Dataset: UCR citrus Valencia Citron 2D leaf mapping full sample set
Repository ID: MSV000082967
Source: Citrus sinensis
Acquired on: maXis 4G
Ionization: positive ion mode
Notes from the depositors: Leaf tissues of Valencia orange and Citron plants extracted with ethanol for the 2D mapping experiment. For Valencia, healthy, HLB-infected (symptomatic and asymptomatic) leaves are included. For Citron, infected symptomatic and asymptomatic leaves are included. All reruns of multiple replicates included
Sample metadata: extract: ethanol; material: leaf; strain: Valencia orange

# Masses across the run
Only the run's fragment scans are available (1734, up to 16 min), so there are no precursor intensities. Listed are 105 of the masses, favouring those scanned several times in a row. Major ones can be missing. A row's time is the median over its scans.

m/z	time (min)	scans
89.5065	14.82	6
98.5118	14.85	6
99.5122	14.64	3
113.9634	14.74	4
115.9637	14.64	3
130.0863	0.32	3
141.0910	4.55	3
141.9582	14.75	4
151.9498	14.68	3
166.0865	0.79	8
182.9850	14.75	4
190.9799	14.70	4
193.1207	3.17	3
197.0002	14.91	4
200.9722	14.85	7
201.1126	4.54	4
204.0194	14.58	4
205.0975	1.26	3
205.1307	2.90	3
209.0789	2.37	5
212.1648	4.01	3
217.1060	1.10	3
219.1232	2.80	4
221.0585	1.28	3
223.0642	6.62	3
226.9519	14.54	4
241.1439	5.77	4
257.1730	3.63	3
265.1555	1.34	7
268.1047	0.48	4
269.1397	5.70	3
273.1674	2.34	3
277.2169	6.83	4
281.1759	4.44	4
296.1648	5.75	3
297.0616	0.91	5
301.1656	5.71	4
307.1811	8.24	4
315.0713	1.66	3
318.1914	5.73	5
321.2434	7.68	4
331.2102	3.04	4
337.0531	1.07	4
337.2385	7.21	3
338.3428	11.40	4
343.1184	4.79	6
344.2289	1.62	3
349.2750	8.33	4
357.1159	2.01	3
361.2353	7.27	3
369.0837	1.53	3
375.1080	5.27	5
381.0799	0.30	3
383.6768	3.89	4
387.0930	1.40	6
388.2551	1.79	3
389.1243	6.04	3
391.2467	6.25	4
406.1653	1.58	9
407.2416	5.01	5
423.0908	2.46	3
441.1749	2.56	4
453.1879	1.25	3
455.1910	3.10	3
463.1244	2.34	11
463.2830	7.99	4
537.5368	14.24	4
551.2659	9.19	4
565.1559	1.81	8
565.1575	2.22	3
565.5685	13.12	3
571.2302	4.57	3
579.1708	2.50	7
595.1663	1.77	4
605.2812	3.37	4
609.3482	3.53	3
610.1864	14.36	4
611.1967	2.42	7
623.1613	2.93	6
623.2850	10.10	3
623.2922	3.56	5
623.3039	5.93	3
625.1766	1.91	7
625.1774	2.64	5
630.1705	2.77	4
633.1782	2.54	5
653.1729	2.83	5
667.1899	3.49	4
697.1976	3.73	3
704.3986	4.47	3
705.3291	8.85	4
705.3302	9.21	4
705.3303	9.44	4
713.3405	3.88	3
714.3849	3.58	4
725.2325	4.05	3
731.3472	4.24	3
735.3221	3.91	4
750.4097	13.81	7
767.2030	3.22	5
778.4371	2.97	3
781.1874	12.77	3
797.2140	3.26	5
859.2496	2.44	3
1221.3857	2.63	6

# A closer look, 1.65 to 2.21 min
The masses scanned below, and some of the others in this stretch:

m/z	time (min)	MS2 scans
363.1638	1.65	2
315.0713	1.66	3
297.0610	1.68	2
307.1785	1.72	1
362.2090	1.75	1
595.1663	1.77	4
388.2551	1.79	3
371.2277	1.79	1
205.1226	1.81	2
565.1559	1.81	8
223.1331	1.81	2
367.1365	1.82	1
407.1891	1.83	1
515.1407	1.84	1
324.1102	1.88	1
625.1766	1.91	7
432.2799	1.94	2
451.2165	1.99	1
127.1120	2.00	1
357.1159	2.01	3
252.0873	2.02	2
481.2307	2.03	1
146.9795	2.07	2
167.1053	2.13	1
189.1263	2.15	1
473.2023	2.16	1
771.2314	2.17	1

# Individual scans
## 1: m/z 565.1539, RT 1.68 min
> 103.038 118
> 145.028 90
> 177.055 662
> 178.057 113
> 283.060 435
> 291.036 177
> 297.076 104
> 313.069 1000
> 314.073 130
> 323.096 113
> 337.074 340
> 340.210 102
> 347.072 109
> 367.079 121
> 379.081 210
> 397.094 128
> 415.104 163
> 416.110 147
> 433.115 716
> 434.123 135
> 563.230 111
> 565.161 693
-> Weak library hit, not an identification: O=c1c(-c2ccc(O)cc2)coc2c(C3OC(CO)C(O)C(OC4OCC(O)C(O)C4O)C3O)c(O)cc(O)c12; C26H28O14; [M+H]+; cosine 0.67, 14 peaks. Formula: undetermined.

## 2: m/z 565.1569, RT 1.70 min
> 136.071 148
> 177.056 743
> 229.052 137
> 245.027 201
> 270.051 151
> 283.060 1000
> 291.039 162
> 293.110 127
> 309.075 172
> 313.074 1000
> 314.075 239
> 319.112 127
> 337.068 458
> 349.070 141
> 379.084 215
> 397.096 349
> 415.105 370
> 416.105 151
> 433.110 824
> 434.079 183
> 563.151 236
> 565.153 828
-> [M+H]+ of C26H28O14; a weak lead is Isovitexin 2''-O-arabinoside, O=c1cc(-c2ccc(O)cc2)oc2cc(O)c(C3OC(CO)C(O)C(O)C3OC3OCC(O)C(O)C3O)c(O)c12 or something close to it. Estimated probability 0.67.
Annotated peaks: 245.027: C9H9O8+; 283.060: C16H11O5+; 309.075: C18H13O5+; 313.074: C10H17O11+; 319.112: C24H15O+; 337.068: C19H13O6+; 379.084: C14H19O12+ (C12H10O2 lost); 397.096: C14H21O13+ (C12H8O lost); 415.105: C14H23O14+ (C12H6 lost); 433.110: C21H21O10+ (C5H8O4 lost)

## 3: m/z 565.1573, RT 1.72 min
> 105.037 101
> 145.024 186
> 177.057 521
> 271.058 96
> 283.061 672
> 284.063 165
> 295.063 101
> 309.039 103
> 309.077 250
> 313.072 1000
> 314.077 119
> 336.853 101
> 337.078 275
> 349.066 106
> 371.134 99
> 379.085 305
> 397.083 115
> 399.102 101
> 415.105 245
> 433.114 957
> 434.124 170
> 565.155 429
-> [M+H]+ of C26H28O14; a weak lead is Isovitexin 2''-O-arabinoside, O=c1cc(-c2ccc(O)cc2)oc2cc(O)c(C3OC(CO)C(O)C(O)C3OC3OCC(O)C(O)C3O)c(O)c12 or something close to it. Estimated probability 0.68.
Annotated peaks: 271.058: C15H11O5+; 283.061: C16H11O5+; 295.063: C10H15O10+; 309.039: C17H9O6+; 309.077: C18H13O5+; 313.072: C17H13O6+; 337.078: C12H17O11+; 371.134: C17H23O9+ (C9H6O5 lost); 379.085: C14H19O12+ (C12H10O2 lost); 433.114: C21H21O10+ (C5H8O4 lost); 565.155: C26H29O14+ precursor

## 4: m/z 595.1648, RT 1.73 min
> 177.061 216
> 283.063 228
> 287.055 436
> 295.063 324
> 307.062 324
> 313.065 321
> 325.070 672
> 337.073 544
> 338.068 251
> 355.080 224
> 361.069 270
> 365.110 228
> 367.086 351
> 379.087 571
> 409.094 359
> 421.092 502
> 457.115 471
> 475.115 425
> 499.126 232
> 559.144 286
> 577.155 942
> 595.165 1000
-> The ion is C27H31O15+. Estimated probability 1.00.
Annotated peaks: 283.063: C9H15O10+; 287.055: C15H11O6+; 295.063: C10H15O10+; 325.070: C18H13O6+; 337.073: C12H17O11+; 355.080: C19H15O7+; 367.086: C13H19O12+; 379.087: C14H19O12+; 409.094: C15H21O13+ (C12H10O2 lost); 499.126: C25H23O11+; 559.144: C27H27O13+ (2 H2O lost); 577.155: C27H29O14+ (H2O lost); 595.165: C27H31O15+ precursor

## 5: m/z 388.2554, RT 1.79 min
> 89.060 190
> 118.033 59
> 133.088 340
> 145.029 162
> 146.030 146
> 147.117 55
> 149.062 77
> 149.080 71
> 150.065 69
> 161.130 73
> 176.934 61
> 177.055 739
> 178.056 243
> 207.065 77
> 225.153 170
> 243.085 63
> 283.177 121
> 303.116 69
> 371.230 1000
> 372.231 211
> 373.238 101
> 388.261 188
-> The ion is C16H38NO9+. This scan alone may not settle the call.

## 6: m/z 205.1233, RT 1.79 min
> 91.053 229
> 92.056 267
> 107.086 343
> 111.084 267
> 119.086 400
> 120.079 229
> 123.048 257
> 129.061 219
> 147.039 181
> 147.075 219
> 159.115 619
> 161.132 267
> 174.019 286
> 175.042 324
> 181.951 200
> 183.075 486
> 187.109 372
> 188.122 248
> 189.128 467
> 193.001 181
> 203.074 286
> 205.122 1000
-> Best ion formula, uncertain: C13H17O2+.

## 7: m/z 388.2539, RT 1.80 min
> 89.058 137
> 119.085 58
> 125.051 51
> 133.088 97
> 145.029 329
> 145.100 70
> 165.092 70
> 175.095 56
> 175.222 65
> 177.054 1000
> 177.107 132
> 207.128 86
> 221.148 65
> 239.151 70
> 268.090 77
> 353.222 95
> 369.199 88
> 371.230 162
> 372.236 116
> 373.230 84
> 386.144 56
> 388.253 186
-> Tentatively Octaethylene glycol, OCCOCCOCCOCCOCCOCCOCCOCCO (C16H34O9, [M+NH4]+). Estimated probability 0.52.
Chance of each structure for C16H34O9 [M+NH4]+: Octaethylene glycol, OCCOCCOCCOCCOCCOCCOCCOCCO, p=0.52; not listed, p=0.48
Annotated peaks: 119.085: C9H11+; 145.029: C9H5O2+; 145.100: C11H13+; 175.095: C8H15O4+; 177.054: C10H9O3+; 388.253: C16H38NO9+ precursor

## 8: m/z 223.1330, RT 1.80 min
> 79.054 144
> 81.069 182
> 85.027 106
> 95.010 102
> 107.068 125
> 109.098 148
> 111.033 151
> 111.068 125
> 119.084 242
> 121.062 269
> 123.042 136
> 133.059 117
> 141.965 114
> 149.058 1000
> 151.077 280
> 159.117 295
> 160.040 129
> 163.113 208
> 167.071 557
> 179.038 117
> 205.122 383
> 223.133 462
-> The ion is C13H19O3+. This scan alone may not settle the call. Estimated probability 0.97.
Annotated peaks: 79.054: C6H7+ (C7H12O3 lost); 81.069: C6H9+ (C7H10O3 lost); 149.058: C9H9O2+ (C4H10O lost); 159.117: C12H15+ (CH2O2 + H2O lost); 167.071: C9H11O3+ (C4H8 lost); 205.122: C13H17O2+ (H2O lost); 223.133: C13H19O3+ precursor

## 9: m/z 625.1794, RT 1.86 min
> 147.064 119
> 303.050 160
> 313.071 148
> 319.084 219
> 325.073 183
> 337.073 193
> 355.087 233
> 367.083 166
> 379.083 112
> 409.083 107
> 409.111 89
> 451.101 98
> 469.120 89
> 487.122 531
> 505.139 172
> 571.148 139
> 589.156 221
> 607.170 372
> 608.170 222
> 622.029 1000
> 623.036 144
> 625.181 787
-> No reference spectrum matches. Formula: undetermined. Neutral losses: H2O to 607.170, 2 H2O to 589.156, 3 H2O to 571.148.

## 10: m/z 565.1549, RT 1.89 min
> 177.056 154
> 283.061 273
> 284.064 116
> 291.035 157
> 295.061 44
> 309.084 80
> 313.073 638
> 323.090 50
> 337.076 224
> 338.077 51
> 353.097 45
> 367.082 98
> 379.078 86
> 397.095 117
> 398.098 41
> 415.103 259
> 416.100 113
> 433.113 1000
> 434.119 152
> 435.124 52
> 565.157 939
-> Likely formula C26H28O14 ([M+H]+, ion C26H29O14+). Estimated probability 0.97.
Chance of each structure for C26H28O14 [M+H]+: Isovitexin 2''-O-arabinoside, O=c1cc(-c2ccc(O)cc2)oc2cc(O)c(C3OC(CO)C(O)C(O)C3OC3OCC(O)C(O)C3O)c(O)c12, p=0.10; O=c1cc(-c2ccc(O)cc2)oc2c(C3OC(CO)C(O)C(O)C3OC3OCC(O)C(O)C3O)c(O)cc(O)c12, p=0.06; O=c1cc(-c2ccc(O)cc2)oc2c(C3OC(CO)C(O)C(O)C3OC3OC(CO)C(O)C3O)c(O)cc(O)c12, p=0.04; not listed, p=0.80
Annotated peaks: 177.056: C10H9O3+; 283.061: C16H11O5+; 291.035: C10H11O10+; 295.061: C17H11O5+; 313.073: C10H17O11+; 323.090: C19H15O5+; 337.076: C12H17O11+; 367.082: C20H15O7+ (C6H14O7 lost); 397.095: C14H21O13+ (C12H8O lost); 433.113: C21H21O10+ (C5H8O4 lost); 565.157: C26H29O14+ precursor

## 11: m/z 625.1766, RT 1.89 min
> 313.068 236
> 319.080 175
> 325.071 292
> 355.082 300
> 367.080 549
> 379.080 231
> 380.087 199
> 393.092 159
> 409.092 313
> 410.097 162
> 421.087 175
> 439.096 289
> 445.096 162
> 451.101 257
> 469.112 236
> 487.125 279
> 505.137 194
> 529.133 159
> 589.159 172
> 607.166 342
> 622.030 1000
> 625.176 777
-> The ion is C28H33O16+. Estimated probability 0.99.
Annotated peaks: 313.068: C17H13O6+; 319.080: C16H15O7+; 325.071: C18H13O6+; 355.082: C19H15O7+; 367.080: C20H15O7+; 445.096: C18H21O13+ (C10H12O3 lost); 505.137: C24H25O12+ (C4H8O4 lost); 529.133: C26H25O12+; 607.166: C28H31O15+ (H2O lost); 625.176: C28H33O16+ precursor

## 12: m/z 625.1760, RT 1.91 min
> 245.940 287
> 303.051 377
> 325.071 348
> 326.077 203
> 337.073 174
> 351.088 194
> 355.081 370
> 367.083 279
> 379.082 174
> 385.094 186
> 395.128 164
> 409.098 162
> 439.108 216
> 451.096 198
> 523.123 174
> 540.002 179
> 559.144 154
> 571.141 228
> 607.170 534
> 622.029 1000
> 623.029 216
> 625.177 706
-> The ion is C28H33O16+. Estimated probability 0.99.
Annotated peaks: 303.051: C15H11O7+; 325.071: C18H13O6+; 337.073: C12H17O11+; 351.088: C20H15O6+; 355.081: C19H15O7+; 367.083: C13H19O12+; 395.128: C26H19O4+; 409.098: C15H21O13+; 439.108: C16H23O14+ (C12H10O2 lost); 559.144: C27H27O13+; 571.141: C28H27O13+ (3 H2O lost); 625.177: C28H33O16+ precursor

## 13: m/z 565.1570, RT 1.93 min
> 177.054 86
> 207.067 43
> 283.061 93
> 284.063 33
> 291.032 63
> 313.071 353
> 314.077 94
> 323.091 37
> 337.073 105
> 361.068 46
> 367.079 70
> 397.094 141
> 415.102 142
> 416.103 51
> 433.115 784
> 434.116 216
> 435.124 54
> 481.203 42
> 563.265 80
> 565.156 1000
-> Likely formula C26H28O14 ([M+H]+, ion C26H29O14+). Estimated probability 0.97.
Chance of each structure for C26H28O14 [M+H]+: Isovitexin 2''-O-arabinoside, O=c1cc(-c2ccc(O)cc2)oc2cc(O)c(C3OC(CO)C(O)C(O)C3OC3OCC(O)C(O)C3O)c(O)c12, p=0.10; O=c1cc(-c2ccc(O)cc2)oc2c(C3OC(CO)C(O)C(O)C3OC3OCC(O)C(O)C3O)c(O)cc(O)c12, p=0.06; O=c1cc(-c2ccc(O)cc2)oc2c(C3OC(CO)C(O)C(O)C3OC3OC(CO)C(O)C3O)c(O)cc(O)c12, p=0.04; not listed, p=0.80
Annotated peaks: 177.054: C10H9O3+; 283.061: C16H11O5+; 291.032: C10H11O10+; 313.071: C17H13O6+; 323.091: C19H15O5+; 337.073: C12H17O11+; 367.079: C20H15O7+ (C6H14O7 lost); 415.102: C21H19O9+ (C5H10O5 lost); 433.115: C21H21O10+ (C5H8O4 lost); 435.124: C21H23O10+ (C5H6O4 lost); 565.156: C26H29O14+ precursor

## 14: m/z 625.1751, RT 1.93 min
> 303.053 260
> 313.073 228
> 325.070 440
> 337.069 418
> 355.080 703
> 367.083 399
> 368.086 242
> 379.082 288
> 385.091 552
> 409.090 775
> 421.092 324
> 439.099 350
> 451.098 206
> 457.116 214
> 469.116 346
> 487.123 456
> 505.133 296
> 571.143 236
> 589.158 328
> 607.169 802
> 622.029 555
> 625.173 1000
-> The ion is C28H33O16+. Estimated probability 1.00.
Annotated peaks: 303.053: C8H15O12+; 325.070: C18H13O6+; 337.069: C19H13O6+; 355.080: C19H15O7+; 367.083: C20H15O7+; 385.091: C20H17O8+; 457.116: C16H25O15+ (C12H8O lost); 469.116: C17H25O15+ (C11H8O lost); 487.123: C24H23O11+ (C4H10O5 lost); 505.133: C24H25O12+ (C4H8O4 lost); 571.143: C28H27O13+ (3 H2O lost); 589.158: C28H29O14+ (2 H2O lost); 607.169: C28H31O15+ (H2O lost); 625.173: C28H33O16+ precursor

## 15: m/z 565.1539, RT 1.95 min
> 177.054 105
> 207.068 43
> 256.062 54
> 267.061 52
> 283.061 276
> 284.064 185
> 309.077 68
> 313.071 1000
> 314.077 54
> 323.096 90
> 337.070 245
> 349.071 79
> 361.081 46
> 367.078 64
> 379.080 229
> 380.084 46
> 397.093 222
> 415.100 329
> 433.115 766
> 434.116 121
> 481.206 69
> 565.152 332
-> Likely formula C26H28O14 ([M+H]+, ion C26H29O14+). Estimated probability 0.94.
Chance of each structure for C26H28O14 [M+H]+: O=c1cc(-c2ccc(O)cc2)oc2c(C3OC(CO)C(O)C(O)C3OC3OCC(O)C(O)C3O)c(O)cc(O)c12, p=0.34; Isovitexin 2''-O-arabinoside, O=c1cc(-c2ccc(O)cc2)oc2cc(O)c(C3OC(CO)C(O)C(O)C3OC3OCC(O)C(O)C3O)c(O)c12, p=0.13; not listed, p=0.53
Annotated peaks: 177.054: C10H9O3+; 283.061: C16H11O5+; 309.077: C18H13O5+; 313.071: C17H13O6+; 323.096: C12H19O10+; 337.070: C19H13O6+; 367.078: C20H15O7+ (C6H14O7 lost); 397.093: C21H17O8+ (C5H12O6 lost); 415.100: C21H19O9+ (C5H10O5 lost); 433.115: C21H21O10+ (C5H8O4 lost); 565.152: C26H29O14+ precursor

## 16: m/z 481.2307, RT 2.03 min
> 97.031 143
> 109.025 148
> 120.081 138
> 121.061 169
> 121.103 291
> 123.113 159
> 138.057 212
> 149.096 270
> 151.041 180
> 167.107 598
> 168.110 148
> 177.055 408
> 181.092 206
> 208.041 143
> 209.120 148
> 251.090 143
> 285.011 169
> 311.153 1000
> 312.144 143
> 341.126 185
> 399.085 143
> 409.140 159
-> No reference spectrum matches. Formula: undetermined.

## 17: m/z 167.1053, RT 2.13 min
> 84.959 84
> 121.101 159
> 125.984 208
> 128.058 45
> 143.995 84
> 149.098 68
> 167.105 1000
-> Best ion formula, uncertain: C8H16NaO2+. This scan alone may not settle the call.

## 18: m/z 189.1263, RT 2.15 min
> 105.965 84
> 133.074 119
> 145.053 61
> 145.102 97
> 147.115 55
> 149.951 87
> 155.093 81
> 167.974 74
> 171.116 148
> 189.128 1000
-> Best ion formula, uncertain: C13H17O+. This scan alone may not settle the call.

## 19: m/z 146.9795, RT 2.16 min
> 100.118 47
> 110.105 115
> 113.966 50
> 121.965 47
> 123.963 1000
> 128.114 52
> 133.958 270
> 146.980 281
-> Likely inorganic or metal-containing ion. Estimated probability 0.80.

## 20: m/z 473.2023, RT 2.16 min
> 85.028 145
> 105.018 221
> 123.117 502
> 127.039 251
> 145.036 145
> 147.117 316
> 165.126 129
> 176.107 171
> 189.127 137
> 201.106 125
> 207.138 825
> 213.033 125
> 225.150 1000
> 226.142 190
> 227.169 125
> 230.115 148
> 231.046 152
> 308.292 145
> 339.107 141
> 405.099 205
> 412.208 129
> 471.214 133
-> Best ion formula, uncertain: C22H33O11+. Estimated probability 0.83.
Annotated peaks: 85.028: C4H5O2+; 105.018: C3H5O4+; 123.117: C9H15+; 127.039: C6H7O3+; 147.117: C11H15+; 165.126: C11H17O+; 189.127: C13H17O+; 207.138: C13H19O2+; 339.107: C16H19O8+ (C6H14O3 lost)

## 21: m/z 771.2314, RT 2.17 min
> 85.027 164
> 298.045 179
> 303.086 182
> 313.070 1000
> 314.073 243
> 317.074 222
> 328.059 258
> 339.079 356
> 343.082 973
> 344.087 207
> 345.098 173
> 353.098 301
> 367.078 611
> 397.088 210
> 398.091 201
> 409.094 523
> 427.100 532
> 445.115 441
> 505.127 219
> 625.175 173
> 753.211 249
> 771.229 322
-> [M+H]+ of C34H42O20; a weak lead is 7-O-[alpha-rhamnosyl-(1->2)-glucosyl]isoscoparin, COc1cc(-c2cc(=O)c3c(O)c(C4OC(CO)C(O)C(O)C4O)c(OC4OC(CO)C(O)C(O)C4OC4OC(C)C(O)C(O)C4O)cc3o2)ccc1O or something close to it. Estimated probability 0.52. Likely class: Flavonoids.
Annotated peaks: 85.027: C4H5O2+; 303.086: C16H15O6+; 313.070: C17H13O6+; 343.082: C18H15O7+; 345.098: C18H17O7+; 353.098: C20H17O6+; 367.078: C20H15O7+; 427.100: C22H19O9+; 505.127: C13H29O20+; 625.175: C28H33O16+ (C6H10O4 lost); 771.229: C34H43O20+ precursor

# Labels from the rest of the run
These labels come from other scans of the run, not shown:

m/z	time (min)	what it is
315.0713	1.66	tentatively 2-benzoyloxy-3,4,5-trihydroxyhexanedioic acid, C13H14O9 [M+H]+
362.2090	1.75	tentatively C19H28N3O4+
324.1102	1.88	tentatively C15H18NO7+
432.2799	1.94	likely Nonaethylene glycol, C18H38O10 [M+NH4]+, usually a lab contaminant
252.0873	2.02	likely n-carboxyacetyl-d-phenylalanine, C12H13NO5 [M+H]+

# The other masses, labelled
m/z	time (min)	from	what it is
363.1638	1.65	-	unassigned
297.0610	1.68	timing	probably [M+H-H2O]+ of the molecule that gives 315.0713 (C13H14O9)
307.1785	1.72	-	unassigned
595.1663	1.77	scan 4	C27H31O15+
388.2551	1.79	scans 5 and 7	tentatively Octaethylene glycol, C16H34O9 [M+NH4]+, usually a lab contaminant
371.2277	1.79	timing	probably [M+H]+ of the molecule that gives 388.2551 (tentatively Octaethylene glycol), usually a lab contaminant
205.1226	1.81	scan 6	tentatively C13H17O2+
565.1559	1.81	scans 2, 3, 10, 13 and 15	tentatively Isovitexin 2''-O-arabinoside or an isomer, C26H28O14 [M+H]+
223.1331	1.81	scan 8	probably C13H19O3+
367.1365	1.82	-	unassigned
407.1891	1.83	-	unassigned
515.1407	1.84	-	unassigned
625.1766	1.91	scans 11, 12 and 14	C28H33O16+
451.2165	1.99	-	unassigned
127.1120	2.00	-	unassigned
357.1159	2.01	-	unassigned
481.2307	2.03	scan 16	unassigned
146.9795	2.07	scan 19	probably an inorganic or metal-containing ion
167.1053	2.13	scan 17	tentatively C8H16NaO2+
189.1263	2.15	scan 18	tentatively C13H17O+
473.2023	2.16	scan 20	tentatively C22H33O11+
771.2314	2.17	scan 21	tentatively 7-O-[alpha-rhamnosyl-(1->2)-glucosyl]isoscoparin or an isomer, C34H42O20 [M+H]+

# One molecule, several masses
- At 1.66 min, 2 masses probably come from one molecule, tentatively 2-benzoyloxy-3,4,5-trihydroxyhexanedioic acid (C13H14O9): 315.0713 [M+H]+ and 297.0610 [M+H-H2O]+.
- At 1.79 min, 2 masses probably come from one molecule, tentatively Octaethylene glycol (C16H34O9), usually a lab contaminant: 388.2551 [M+NH4]+ and 371.2277 [M+H]+.